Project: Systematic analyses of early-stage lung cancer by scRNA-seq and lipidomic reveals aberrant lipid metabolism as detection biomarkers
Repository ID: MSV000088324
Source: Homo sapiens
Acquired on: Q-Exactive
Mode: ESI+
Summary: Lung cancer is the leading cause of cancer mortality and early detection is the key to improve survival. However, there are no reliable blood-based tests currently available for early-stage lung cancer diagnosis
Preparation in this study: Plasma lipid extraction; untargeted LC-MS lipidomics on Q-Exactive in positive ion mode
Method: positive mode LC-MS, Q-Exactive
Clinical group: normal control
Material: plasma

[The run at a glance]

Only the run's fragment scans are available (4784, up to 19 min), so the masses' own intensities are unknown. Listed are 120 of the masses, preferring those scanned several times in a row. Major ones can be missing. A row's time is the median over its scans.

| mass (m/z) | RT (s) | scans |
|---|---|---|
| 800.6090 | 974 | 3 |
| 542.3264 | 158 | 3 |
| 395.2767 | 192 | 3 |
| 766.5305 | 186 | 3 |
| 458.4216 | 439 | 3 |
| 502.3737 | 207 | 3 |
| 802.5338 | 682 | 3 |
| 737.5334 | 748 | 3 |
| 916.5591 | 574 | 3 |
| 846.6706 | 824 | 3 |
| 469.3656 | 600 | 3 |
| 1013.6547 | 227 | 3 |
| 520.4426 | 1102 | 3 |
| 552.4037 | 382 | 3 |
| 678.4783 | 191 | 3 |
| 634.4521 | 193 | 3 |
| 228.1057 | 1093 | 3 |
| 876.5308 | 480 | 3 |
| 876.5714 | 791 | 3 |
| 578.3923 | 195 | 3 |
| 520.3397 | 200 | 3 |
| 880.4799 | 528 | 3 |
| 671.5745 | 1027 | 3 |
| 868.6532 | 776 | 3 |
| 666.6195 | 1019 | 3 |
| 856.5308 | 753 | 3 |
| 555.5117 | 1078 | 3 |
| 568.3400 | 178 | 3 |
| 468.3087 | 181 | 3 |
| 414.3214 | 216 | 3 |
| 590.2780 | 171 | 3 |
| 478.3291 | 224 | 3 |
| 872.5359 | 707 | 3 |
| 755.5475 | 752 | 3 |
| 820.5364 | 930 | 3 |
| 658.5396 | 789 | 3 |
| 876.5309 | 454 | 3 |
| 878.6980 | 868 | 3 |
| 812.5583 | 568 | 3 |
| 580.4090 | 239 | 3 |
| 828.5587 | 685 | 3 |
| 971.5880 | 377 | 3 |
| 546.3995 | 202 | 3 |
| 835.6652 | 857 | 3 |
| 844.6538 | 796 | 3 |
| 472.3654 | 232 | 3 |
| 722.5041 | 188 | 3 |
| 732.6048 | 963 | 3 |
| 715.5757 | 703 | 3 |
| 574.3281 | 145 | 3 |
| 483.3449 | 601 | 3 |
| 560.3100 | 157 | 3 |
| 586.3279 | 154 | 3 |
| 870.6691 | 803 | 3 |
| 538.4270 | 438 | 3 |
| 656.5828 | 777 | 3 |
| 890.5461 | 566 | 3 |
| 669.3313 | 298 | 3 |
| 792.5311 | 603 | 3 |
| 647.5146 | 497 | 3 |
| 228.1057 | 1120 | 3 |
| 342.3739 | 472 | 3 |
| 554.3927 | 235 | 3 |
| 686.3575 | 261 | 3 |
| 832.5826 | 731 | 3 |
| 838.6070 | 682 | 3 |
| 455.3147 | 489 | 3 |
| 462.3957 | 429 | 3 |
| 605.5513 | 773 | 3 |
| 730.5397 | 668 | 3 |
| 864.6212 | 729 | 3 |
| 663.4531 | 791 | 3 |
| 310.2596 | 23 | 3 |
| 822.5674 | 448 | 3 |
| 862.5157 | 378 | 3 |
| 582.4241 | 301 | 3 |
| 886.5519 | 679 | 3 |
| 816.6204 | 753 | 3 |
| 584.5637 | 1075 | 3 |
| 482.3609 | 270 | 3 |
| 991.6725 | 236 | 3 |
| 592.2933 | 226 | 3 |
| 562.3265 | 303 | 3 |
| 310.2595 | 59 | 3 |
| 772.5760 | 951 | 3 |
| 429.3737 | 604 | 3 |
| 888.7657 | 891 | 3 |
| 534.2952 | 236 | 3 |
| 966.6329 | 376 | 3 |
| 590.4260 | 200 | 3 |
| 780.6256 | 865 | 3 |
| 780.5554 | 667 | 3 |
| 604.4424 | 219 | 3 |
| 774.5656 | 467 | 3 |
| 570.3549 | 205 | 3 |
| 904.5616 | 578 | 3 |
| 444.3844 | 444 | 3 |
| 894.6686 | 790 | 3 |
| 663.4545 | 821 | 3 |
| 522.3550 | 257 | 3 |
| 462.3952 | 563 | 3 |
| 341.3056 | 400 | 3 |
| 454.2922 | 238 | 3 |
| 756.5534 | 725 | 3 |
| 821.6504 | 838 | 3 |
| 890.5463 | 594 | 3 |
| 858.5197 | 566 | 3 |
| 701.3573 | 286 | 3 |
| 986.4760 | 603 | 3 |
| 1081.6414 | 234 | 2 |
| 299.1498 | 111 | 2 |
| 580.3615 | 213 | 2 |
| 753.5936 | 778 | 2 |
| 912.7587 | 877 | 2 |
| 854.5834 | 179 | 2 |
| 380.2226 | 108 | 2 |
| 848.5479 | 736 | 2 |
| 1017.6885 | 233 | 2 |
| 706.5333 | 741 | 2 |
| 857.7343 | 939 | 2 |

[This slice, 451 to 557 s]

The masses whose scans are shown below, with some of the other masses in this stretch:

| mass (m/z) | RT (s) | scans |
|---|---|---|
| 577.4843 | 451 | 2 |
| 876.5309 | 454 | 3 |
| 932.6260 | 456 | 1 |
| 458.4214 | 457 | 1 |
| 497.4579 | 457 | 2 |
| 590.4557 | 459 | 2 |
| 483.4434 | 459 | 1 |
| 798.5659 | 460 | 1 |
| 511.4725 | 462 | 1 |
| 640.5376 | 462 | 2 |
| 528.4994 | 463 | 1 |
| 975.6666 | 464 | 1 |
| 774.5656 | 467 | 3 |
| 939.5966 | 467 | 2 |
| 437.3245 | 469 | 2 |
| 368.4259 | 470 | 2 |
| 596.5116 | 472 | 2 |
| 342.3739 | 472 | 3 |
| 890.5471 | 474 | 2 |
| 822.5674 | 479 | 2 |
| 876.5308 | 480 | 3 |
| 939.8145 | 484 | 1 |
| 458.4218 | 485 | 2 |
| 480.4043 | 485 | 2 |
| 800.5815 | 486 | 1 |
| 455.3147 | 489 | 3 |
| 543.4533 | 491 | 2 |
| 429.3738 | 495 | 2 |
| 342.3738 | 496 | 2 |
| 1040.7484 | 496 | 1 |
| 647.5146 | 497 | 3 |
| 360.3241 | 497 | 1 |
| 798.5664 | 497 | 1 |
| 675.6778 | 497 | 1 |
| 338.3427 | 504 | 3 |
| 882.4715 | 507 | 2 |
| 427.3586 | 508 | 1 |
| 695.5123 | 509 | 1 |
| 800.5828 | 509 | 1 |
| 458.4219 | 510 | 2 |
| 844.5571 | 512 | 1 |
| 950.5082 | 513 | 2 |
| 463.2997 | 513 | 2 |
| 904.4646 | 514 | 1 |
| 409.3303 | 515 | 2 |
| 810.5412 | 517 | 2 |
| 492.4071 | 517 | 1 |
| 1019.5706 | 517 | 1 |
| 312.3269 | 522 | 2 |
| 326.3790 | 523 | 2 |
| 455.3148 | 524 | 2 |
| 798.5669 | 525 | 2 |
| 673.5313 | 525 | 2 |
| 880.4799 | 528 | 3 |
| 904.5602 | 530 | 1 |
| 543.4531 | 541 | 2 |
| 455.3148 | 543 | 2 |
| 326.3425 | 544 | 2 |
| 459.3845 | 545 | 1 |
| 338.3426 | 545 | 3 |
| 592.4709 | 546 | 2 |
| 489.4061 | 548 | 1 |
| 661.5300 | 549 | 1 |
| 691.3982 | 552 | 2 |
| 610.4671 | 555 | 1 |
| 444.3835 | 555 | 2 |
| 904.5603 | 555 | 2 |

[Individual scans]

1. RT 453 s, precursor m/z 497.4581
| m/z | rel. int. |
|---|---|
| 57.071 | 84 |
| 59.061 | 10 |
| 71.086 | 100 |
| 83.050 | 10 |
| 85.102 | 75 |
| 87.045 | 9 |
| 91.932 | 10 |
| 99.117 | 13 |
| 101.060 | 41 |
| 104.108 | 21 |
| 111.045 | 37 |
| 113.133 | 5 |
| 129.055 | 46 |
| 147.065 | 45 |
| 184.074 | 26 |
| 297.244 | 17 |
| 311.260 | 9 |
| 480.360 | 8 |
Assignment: Ion formula C31H61O4+; adduct and structure open. (p = 0.99).
Peak formulas, by exact mass:
311.260 = C19H35O3+
297.244 = C18H33O3+
147.065 = C6H11O4+
129.055 = C6H9O3+
113.133 = C8H17+
111.045 = C6H7O2+
101.060 = C5H9O2+
99.117 = C7H15+
87.045 = C4H7O2+
85.102 = C6H13+
83.050 = C5H7O+
71.086 = C5H11+
57.071 = C4H9+

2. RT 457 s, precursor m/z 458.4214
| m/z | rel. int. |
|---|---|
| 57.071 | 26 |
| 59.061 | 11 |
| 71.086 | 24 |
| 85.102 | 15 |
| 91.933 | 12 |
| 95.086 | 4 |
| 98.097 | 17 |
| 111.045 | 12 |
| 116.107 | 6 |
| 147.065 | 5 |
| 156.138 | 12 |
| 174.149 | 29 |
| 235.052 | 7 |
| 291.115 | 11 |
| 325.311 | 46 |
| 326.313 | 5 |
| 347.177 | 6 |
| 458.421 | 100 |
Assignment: Ion formula C27H56NO4+; adduct and structure open. (p = 0.97). Likely class: Fatty Acyls.
Candidates for C27H55NO4 [M+H]+, with the chance of each:
CCCCCCCCCCCCCCCCCC(=O)OC(C)CN(CC(C)O)CC(C)O (in silico), p=0.12
other, p=0.88
Peak formulas, by exact mass:
458.421 = C27H56NO4+ (precursor)
325.311 = C21H41O2+
174.149 = C9H20NO2+
156.138 = C9H18NO+
147.065 = C6H11O4+
116.107 = C6H14NO+
111.045 = C6H7O2+
98.097 = C6H12N+
95.086 = C7H11+
85.102 = C6H13+
71.086 = C5H11+
57.071 = C4H9+

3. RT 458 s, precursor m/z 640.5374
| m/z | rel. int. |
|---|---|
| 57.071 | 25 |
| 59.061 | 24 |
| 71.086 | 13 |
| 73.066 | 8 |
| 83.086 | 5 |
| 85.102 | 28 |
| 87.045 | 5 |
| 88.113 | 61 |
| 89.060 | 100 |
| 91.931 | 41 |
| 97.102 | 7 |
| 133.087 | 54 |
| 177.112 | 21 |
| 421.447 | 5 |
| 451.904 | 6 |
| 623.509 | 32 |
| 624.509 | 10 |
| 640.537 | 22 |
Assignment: Ion formula C34H74NO9+; adduct and structure open. (p = 0.99). Likely class: Organooxygen compounds.
Peak formulas, by exact mass:
640.537 = C34H74NO9+ (precursor)
623.509 = C34H71O9+
97.102 = C7H13+
87.045 = C4H7O2+
85.102 = C6H13+
83.086 = C6H11+
73.066 = C4H9O+
71.086 = C5H11+
57.071 = C4H9+

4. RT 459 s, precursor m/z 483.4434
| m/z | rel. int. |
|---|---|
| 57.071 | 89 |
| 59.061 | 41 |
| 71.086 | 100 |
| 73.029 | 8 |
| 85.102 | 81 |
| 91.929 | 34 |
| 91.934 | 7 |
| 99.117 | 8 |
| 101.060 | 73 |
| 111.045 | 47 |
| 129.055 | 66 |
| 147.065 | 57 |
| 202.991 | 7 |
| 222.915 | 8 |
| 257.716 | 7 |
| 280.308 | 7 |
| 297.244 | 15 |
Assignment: Ion C30H59O4+, likely [M+H]+ of C30H58O4; structure open. (p = 0.97). Likely class: Fatty Acyls.
Candidates for C30H58O4 [M+H]+, with the chance of each:
bis(10-methylundecyl) hexanedioate, CC(C)CCCCCCCCCOC(=O)CCCCC(=O)OCCCCCCCCCC(C)C, p=0.24
didodecyl hexanedioate, CCCCCCCCCCCCOC(=O)CCCCC(=O)OCCCCCCCCCCCC, p=0.09
bis(2-ethyldecyl) hexanedioate, CCCCCCCCC(CC)COC(=O)CCCCC(=O)OCC(CC)CCCCCCCC, p=0.05
bis(2-butyloctyl) hexanedioate, CCCCCCC(CCCC)COC(=O)CCCCC(=O)OCC(CCCC)CCCCCC, p=0.04
other, p=0.58
Peak formulas, by exact mass:
297.244 = C18H33O3+
147.065 = C6H11O4+
129.055 = C6H9O3+
111.045 = C6H7O2+
101.060 = C5H9O2+
99.117 = C7H15+
85.102 = C6H13+
73.029 = C3H5O2+
71.086 = C5H11+
57.071 = C4H9+

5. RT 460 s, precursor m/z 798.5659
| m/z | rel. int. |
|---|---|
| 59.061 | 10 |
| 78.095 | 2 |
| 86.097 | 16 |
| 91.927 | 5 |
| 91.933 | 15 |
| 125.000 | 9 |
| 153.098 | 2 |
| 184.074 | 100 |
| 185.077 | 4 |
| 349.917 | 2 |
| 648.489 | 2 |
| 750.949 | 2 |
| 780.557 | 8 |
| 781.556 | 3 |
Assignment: Lipid PC 36:4;O (C44H80NO9P, [M+H]+); chains and positions are not fixed. (p = 0.93).
Peak formulas, by exact mass:
780.557 = C44H79NO8P+
184.074 = C5H15NO4P+
125.000 = C2H6O4P+
86.097 = C5H12N+

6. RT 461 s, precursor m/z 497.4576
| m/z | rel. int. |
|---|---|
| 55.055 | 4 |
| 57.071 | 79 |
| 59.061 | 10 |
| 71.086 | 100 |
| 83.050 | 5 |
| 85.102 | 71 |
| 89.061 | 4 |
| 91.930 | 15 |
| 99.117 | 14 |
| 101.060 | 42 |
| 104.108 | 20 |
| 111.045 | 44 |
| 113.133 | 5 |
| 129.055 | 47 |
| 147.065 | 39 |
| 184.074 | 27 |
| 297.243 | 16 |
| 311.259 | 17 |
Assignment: Ion formula C31H61O4+; adduct and structure open. (p = 0.99). Likely class: Fatty Acyls.
Peak formulas, by exact mass:
311.259 = C19H35O3+
297.243 = C18H33O3+
147.065 = C6H11O4+
129.055 = C6H9O3+
113.133 = C8H17+
111.045 = C6H7O2+
101.060 = C5H9O2+
99.117 = C7H15+
85.102 = C6H13+
83.050 = C5H7O+
71.086 = C5H11+
57.071 = C4H9+
55.055 = C4H7+

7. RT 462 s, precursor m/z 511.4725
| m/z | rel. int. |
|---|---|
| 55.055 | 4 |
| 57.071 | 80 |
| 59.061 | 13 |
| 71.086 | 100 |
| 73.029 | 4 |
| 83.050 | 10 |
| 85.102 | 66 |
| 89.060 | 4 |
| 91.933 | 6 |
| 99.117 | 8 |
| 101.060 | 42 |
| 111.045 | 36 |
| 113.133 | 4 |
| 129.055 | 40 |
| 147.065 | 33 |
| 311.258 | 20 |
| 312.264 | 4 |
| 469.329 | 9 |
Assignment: Ion formula C32H63O4+; adduct and structure open. (p = 0.99). Likely class: Fatty Acyls.
Peak formulas, by exact mass:
311.258 = C19H35O3+
147.065 = C6H11O4+
129.055 = C6H9O3+
113.133 = C8H17+
111.045 = C6H7O2+
101.060 = C5H9O2+
99.117 = C7H15+
85.102 = C6H13+
83.050 = C5H7O+
73.029 = C3H5O2+
71.086 = C5H11+
57.071 = C4H9+
55.055 = C4H7+

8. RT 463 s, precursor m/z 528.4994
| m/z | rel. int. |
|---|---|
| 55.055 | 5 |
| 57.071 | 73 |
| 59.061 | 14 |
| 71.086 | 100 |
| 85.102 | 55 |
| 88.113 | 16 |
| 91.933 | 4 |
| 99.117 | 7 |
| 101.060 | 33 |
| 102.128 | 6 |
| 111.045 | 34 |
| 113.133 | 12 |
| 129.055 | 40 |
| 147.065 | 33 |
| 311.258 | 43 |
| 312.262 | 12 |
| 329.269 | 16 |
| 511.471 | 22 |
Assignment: Ion formula C32H66NO4+; adduct and structure open. (p = 1.00).
Peak formulas, by exact mass:
511.471 = C32H63O4+
329.269 = C19H37O4+
147.065 = C6H11O4+
129.055 = C6H9O3+
113.133 = C8H17+
111.045 = C6H7O2+
101.060 = C5H9O2+
99.117 = C7H15+
85.102 = C6H13+
71.086 = C5H11+
57.071 = C4H9+
55.055 = C4H7+

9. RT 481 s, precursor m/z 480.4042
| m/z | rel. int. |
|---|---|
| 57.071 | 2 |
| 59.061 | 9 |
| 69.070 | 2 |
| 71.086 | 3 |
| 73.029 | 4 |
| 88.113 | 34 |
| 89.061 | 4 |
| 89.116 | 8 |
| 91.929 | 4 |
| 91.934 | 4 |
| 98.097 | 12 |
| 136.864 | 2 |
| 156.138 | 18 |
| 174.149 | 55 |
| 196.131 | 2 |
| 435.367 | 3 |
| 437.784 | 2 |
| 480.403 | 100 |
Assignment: Ion formula C27H55NNaO4+; adduct and structure open. (p = 0.96). Likely class: Fatty Acyls. Another ion of the same compound would help confirm this.
Peak formulas, by exact mass:
480.403 = C27H55NNaO4+ (precursor)
196.131 = C9H19NNaO2+
174.149 = C9H20NO2+
156.138 = C9H18NO+
98.097 = C6H12N+
88.113 = C5H14N+
73.029 = C3H5O2+
71.086 = C5H11+

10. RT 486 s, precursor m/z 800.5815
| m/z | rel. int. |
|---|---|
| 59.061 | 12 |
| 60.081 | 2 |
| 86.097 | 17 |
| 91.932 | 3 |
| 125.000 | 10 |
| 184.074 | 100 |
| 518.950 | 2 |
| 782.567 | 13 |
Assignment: Best ion formula, uncertain: C44H83NO9P+. (p = 0.88). Likely class: Glycerophospholipids.
Peak formulas, by exact mass:
184.074 = C5H15NO4P+
125.000 = C2H6O4P+
86.097 = C5H12N+

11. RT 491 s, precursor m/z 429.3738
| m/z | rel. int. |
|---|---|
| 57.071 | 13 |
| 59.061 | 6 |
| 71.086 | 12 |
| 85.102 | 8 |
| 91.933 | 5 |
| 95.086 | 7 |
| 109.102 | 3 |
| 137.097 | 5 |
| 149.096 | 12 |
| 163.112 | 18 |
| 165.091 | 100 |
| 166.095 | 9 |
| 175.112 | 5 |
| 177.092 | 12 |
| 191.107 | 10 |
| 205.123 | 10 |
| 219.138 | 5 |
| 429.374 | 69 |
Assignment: Ion formula C29H49O2+; adduct and structure open. (p = 0.99). Likely class: Prenol lipids.
Candidates, with the chance of each:
Cc1c(C)c2c(c(C)c1O)C=CC(C)(CCCC(C)CCCC(C)CCCC(C)C)O2 as [M+H]+, p=0.12
Tocopherylquinone, CC1=C(C)C(=O)C(CCC(C)(O)CCCC(C)CCCC(C)CCCC(C)C)=C(C)C1=O as [M+H-H2O]+, p=0.09
Cc1c(C)c2c(c(C)c1O)CCC(C)(CCCC(C)CCCC(C)CCCC(C)(C)O)O2 as [M+H-H2O]+, p=0.04
13-hydroxy-alpha-tocopherol, Cc1c(C)c2c(c(C)c1O)CCC(C)(CCCC(C)CCCC(C)CCCC(C)CO)O2 as [M+H-H2O]+, p=0.03
other, p=0.72
Peak formulas, by exact mass:
429.374 = C29H49O2+ (precursor)
219.138 = C14H19O2+
205.123 = C13H17O2+
191.107 = C12H15O2+
177.092 = C11H13O2+
175.112 = C12H15O+
165.091 = C10H13O2+
163.112 = C11H15O+
149.096 = C10H13O+
137.097 = C9H13O+
95.086 = C7H11+
85.102 = C6H13+
71.086 = C5H11+
57.071 = C4H9+

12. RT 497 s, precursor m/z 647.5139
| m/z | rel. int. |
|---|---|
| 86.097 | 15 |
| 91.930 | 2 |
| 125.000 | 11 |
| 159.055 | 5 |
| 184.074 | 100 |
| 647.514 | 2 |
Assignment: [M+H]+ of SM 30:1;O2, C35H71N2O6P (rule-based lipid annotation). Only the total of carbons and double bonds is known.
Peak formulas, by exact mass:
647.514 = C35H72N2O6P+ (precursor)
184.074 = C5H15NO4P+
159.055 = C9H7N2O+
125.000 = C2H6O4P+
86.097 = C5H12N+

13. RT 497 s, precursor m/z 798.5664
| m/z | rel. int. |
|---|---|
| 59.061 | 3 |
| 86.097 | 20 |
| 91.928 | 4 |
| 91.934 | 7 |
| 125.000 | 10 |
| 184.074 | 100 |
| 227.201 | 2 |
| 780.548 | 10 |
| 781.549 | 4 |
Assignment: Lipid PC 36:4;O (C44H80NO9P, [M+H]+); chains and positions are not fixed. (p = 0.95).
Peak formulas, by exact mass:
184.074 = C5H15NO4P+
125.000 = C2H6O4P+
86.097 = C5H12N+

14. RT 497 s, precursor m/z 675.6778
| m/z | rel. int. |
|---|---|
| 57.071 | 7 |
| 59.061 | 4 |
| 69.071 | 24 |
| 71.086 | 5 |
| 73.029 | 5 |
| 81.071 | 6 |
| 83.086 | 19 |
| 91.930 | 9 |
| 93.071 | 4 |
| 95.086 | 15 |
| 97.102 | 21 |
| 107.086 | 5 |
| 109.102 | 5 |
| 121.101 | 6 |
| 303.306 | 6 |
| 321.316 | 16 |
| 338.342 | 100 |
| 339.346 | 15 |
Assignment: Ion formula C44H87N2O2+; adduct and structure open. (p = 0.99). Likely class: Fatty Acyls.
Peak formulas, by exact mass:
338.342 = C22H44NO+
321.316 = C22H41O+
303.306 = C22H39+
121.101 = C9H13+
109.102 = C8H13+
107.086 = C8H11+
97.102 = C7H13+
95.086 = C7H11+
93.071 = C7H9+
83.086 = C6H11+
81.071 = C6H9+
73.029 = C3H5O2+
71.086 = C5H11+
69.071 = C5H9+
59.061 = C2H7N2+
57.071 = C4H9+

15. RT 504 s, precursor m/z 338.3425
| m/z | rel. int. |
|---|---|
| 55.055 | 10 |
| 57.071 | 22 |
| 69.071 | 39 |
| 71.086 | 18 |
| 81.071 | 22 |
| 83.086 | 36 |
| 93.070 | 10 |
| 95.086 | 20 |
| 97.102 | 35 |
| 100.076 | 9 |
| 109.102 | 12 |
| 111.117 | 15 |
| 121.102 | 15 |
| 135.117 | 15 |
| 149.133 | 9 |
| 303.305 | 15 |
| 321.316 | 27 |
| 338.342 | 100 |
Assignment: [M+H]+ of FA 22:1 amide, C22H43NO; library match, given at the level the spectrum supports. (fatty acid amide).
Peak formulas, by exact mass:
338.342 = C22H44NO+ (precursor)
321.316 = C22H41O+
303.305 = C22H39+
149.133 = C11H17+
135.117 = C10H15+
121.102 = C9H13+
111.117 = C8H15+
109.102 = C8H13+
100.076 = C5H10NO+
97.102 = C7H13+
95.086 = C7H11+
93.070 = C7H9+
83.086 = C6H11+
81.071 = C6H9+
71.086 = C5H11+
69.071 = C5H9+
57.071 = C4H9+
55.055 = C4H7+

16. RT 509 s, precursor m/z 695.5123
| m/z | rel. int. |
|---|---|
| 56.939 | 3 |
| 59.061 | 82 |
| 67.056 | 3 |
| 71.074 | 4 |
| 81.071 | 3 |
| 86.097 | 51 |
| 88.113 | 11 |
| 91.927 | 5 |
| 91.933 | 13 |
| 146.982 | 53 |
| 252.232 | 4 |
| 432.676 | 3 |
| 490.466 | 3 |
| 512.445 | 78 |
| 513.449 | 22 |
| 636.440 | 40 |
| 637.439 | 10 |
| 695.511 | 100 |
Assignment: Ion C37H73N2NaO6P+, likely [M+Na]+ of C37H73N2O6P; structure open. (p = 0.96). Likely class: Sphingolipids.
Peak formulas, by exact mass:
695.511 = C37H73N2NaO6P+ (precursor)
637.439 = C33H63N2NaO6P+
636.440 = C34H64NNaO6P+
88.113 = C5H14N+
86.097 = C5H12N+
81.071 = C6H9+
59.061 = C2H7N2+

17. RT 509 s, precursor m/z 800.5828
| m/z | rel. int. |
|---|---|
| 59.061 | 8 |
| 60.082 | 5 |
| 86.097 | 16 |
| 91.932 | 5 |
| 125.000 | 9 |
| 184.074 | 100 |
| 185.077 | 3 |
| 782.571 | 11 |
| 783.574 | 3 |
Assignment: Best ion formula, uncertain: C44H83NO9P+. (p = 0.88). Likely class: Glycerophospholipids.
Peak formulas, by exact mass:
782.571 = C44H81NO8P+
184.074 = C5H15NO4P+
125.000 = C2H6O4P+
86.097 = C5H12N+
60.082 = C3H10N+

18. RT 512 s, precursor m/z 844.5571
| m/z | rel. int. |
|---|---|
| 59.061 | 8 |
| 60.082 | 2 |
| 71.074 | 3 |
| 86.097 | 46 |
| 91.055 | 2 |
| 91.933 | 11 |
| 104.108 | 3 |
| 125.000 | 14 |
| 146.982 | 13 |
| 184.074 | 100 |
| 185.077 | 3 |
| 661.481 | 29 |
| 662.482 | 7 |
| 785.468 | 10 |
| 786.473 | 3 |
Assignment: Low-mass fragments fit 86.097 C5H12N+, 59.061 C2H7N2+. Formula: undetermined. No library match.

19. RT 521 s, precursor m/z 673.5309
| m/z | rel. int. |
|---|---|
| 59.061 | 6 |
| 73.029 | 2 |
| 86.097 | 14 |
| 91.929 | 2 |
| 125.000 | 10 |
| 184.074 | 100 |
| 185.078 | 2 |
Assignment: SM 32:2;O2, C37H73N2O6P, [M+H]+; sphingomyelin by its class-specific fragments. Sum composition; the individual chains are not resolved.
Peak formulas, by exact mass:
184.074 = C5H15NO4P+
125.000 = C2H6O4P+
86.097 = C5H12N+
59.061 = C2H7N2+

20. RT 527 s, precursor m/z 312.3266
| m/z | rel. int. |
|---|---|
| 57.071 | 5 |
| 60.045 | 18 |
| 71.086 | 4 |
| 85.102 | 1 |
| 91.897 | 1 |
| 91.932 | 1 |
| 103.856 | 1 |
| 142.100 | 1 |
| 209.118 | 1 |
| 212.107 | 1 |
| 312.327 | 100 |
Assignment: Ion C20H42NO+, likely [M+H]+ of C20H41NO; structure open. (p = 0.99).
Candidates for C20H41NO [M+H]+, with the chance of each:
N-octadecylacetamide, CCCCCCCCCCCCCCCCCCNC(C)=O, p=0.56
other, p=0.44
Peak formulas, by exact mass:
312.327 = C20H42NO+ (precursor)
85.102 = C6H13+
71.086 = C5H11+
60.045 = C2H6NO+
57.071 = C4H9+

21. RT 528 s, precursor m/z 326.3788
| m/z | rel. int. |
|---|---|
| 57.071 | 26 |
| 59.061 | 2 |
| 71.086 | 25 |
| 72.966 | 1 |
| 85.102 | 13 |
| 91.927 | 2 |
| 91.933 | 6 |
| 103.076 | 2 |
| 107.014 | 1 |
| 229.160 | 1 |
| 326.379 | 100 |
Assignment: Ion formula C22H48N+; adduct and structure open. (p = 0.95). Likely class: Organonitrogen compounds.
Peak formulas, by exact mass:
326.379 = C22H48N+ (precursor)
85.102 = C6H13+
71.086 = C5H11+
57.071 = C4H9+

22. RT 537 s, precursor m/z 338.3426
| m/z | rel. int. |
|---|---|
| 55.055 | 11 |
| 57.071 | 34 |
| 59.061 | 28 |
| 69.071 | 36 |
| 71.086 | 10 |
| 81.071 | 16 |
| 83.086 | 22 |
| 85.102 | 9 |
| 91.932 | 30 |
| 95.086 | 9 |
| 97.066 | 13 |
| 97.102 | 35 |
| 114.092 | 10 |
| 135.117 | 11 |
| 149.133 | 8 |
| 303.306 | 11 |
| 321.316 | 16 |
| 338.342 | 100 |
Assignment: Tentative: FA 22:1 amide (C22H43NO, [M+H]+). Compound class: fatty acid amide.
Peak formulas, by exact mass:
338.342 = C22H44NO+ (precursor)
321.316 = C22H41O+
303.306 = C22H39+
149.133 = C11H17+
135.117 = C10H15+
114.092 = C6H12NO+
97.102 = C7H13+
97.066 = C6H9O+
95.086 = C7H11+
85.102 = C6H13+
83.086 = C6H11+
81.071 = C6H9+
71.086 = C5H11+
69.071 = C5H9+
57.071 = C4H9+
55.055 = C4H7+

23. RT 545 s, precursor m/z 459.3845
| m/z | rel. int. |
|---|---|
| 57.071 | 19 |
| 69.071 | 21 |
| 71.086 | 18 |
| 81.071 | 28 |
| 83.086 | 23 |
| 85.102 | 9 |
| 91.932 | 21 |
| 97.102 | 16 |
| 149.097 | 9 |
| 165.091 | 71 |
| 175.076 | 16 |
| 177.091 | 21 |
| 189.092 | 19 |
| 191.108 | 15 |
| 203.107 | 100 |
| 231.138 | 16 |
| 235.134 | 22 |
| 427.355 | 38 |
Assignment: Ion formula C30H51O3+; adduct and structure open. (p = 0.99).
Peak formulas, by exact mass:
235.134 = C14H19O3+
231.138 = C15H19O2+
203.107 = C13H15O2+
191.108 = C12H15O2+
189.092 = C12H13O2+
177.091 = C11H13O2+
175.076 = C11H11O2+
165.091 = C10H13O2+
149.097 = C10H13O+
97.102 = C7H13+
85.102 = C6H13+
83.086 = C6H11+
81.071 = C6H9+
71.086 = C5H11+
69.071 = C5H9+
57.071 = C4H9+

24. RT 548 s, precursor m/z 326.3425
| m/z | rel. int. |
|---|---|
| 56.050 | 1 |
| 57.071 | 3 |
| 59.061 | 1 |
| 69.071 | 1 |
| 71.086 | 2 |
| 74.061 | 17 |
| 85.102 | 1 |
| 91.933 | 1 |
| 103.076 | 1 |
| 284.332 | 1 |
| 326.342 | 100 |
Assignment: Ion C21H44NO+, likely [M+H]+ of C21H43NO; structure open. (p = 0.95).
Candidates for C21H43NO [M+H]+, with the chance of each:
N-methyl-N-octadecylacetamide, CCCCCCCCCCCCCCCCCCN(C)C(C)=O, p=0.48
other, p=0.52
Peak formulas, by exact mass:
326.342 = C21H44NO+ (precursor)
284.332 = C19H42N+
85.102 = C6H13+
74.061 = C3H8NO+
71.086 = C5H11+
69.071 = C5H9+
57.071 = C4H9+
56.050 = C3H6N+

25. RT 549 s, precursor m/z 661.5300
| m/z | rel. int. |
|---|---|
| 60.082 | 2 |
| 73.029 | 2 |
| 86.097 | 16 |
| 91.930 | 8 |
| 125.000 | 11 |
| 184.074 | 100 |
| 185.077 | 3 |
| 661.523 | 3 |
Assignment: Fragments are those of a sphingomyelin. Mass fits SM 31:1;O2, C36H73N2O6P, as [M+H]+.
Peak formulas, by exact mass:
184.074 = C5H15NO4P+
125.000 = C2H6O4P+
86.097 = C5H12N+

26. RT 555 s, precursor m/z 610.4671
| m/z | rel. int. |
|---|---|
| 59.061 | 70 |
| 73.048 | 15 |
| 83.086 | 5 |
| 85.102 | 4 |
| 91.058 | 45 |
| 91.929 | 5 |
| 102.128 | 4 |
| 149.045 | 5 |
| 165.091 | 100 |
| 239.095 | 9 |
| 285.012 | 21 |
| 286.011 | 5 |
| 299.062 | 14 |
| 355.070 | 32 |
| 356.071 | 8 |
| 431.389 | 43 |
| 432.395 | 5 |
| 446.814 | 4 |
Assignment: Ion C35H64NO7+, likely [M+NH4]+ of C35H60O7; structure open. Much of the strong signal is not assigned to this ion.

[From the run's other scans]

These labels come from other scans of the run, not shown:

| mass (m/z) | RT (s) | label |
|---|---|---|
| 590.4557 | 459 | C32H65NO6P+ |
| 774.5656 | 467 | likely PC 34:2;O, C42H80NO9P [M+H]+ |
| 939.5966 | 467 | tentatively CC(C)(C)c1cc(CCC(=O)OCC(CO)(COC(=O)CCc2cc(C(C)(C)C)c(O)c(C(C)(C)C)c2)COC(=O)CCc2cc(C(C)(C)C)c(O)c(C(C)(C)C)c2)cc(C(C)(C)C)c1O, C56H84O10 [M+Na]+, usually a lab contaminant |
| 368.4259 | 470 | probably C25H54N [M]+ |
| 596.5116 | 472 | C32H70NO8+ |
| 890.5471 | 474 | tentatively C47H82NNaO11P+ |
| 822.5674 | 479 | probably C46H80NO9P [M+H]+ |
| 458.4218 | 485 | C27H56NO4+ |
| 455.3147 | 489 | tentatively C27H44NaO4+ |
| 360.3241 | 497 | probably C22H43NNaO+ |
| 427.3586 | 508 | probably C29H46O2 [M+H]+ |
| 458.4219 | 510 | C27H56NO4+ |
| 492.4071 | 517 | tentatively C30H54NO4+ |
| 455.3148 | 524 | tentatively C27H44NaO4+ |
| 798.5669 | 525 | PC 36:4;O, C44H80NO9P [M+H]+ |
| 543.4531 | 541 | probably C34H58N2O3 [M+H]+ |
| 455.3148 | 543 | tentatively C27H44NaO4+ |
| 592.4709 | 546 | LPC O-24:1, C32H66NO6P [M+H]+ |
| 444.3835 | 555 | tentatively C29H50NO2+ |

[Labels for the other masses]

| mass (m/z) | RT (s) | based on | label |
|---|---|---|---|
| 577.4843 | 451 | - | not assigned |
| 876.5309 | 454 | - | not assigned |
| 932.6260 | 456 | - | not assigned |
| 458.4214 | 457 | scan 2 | C27H56NO4+ |
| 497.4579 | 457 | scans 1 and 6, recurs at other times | C31H61O4+ (perhaps background, or a peak's tail) |
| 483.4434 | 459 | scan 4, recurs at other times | probably C30H58O4 [M+H]+ (perhaps background, or a peak's tail) |
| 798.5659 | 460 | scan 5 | PC 36:4;O, C44H80NO9P [M+H]+ |
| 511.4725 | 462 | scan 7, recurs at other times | C32H63O4+ (perhaps background, or a peak's tail) |
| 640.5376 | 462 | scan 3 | C34H74NO9+ |
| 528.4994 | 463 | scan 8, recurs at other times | C32H66NO4+ (perhaps background, or a peak's tail) |
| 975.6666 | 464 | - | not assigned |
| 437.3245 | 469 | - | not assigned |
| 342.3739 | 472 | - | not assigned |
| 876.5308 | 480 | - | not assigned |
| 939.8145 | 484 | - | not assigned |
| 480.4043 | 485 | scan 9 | probably C27H55NNaO4+ |
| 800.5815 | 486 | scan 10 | tentatively C44H83NO9P+ |
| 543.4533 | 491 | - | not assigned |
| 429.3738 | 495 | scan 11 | C29H49O2+ |
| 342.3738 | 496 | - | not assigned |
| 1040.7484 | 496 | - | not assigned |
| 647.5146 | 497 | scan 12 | SM 30:1;O2, C35H71N2O6P [M+H]+ |
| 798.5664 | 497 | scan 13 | PC 36:4;O, C44H80NO9P [M+H]+ |
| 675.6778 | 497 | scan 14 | C44H87N2O2+ |
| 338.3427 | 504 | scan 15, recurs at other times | putatively FA 22:1 amide, C22H43NO [M+H]+, usually a lab contaminant (perhaps background, or a peak's tail) |
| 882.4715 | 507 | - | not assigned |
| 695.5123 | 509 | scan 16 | probably C37H73N2O6P [M+Na]+ |
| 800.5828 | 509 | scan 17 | tentatively C44H83NO9P+ |
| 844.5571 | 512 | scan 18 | not assigned |
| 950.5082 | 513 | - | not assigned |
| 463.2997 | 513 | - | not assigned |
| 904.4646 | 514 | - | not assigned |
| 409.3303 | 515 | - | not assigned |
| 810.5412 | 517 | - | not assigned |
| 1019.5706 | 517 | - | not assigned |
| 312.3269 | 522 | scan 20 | probably C20H41NO [M+H]+ |
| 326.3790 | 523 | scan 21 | C22H48N+ |
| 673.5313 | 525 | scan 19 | SM 32:2;O2, C37H73N2O6P [M+H]+ |
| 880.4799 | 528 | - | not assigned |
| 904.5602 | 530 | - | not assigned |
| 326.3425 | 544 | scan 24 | probably C21H43NO [M+H]+ |
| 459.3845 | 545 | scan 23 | C30H51O3+ |
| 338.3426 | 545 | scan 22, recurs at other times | tentatively FA 22:1 amide or an isomer, C22H43NO [M+H]+, usually a lab contaminant (perhaps background, or a peak's tail) |
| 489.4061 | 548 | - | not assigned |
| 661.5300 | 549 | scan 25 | SM 31:1;O2, C36H73N2O6P [M+H]+ |
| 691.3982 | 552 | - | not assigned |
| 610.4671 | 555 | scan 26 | probably C35H60O7 [M+NH4]+ (the spectrum may be mixed) |
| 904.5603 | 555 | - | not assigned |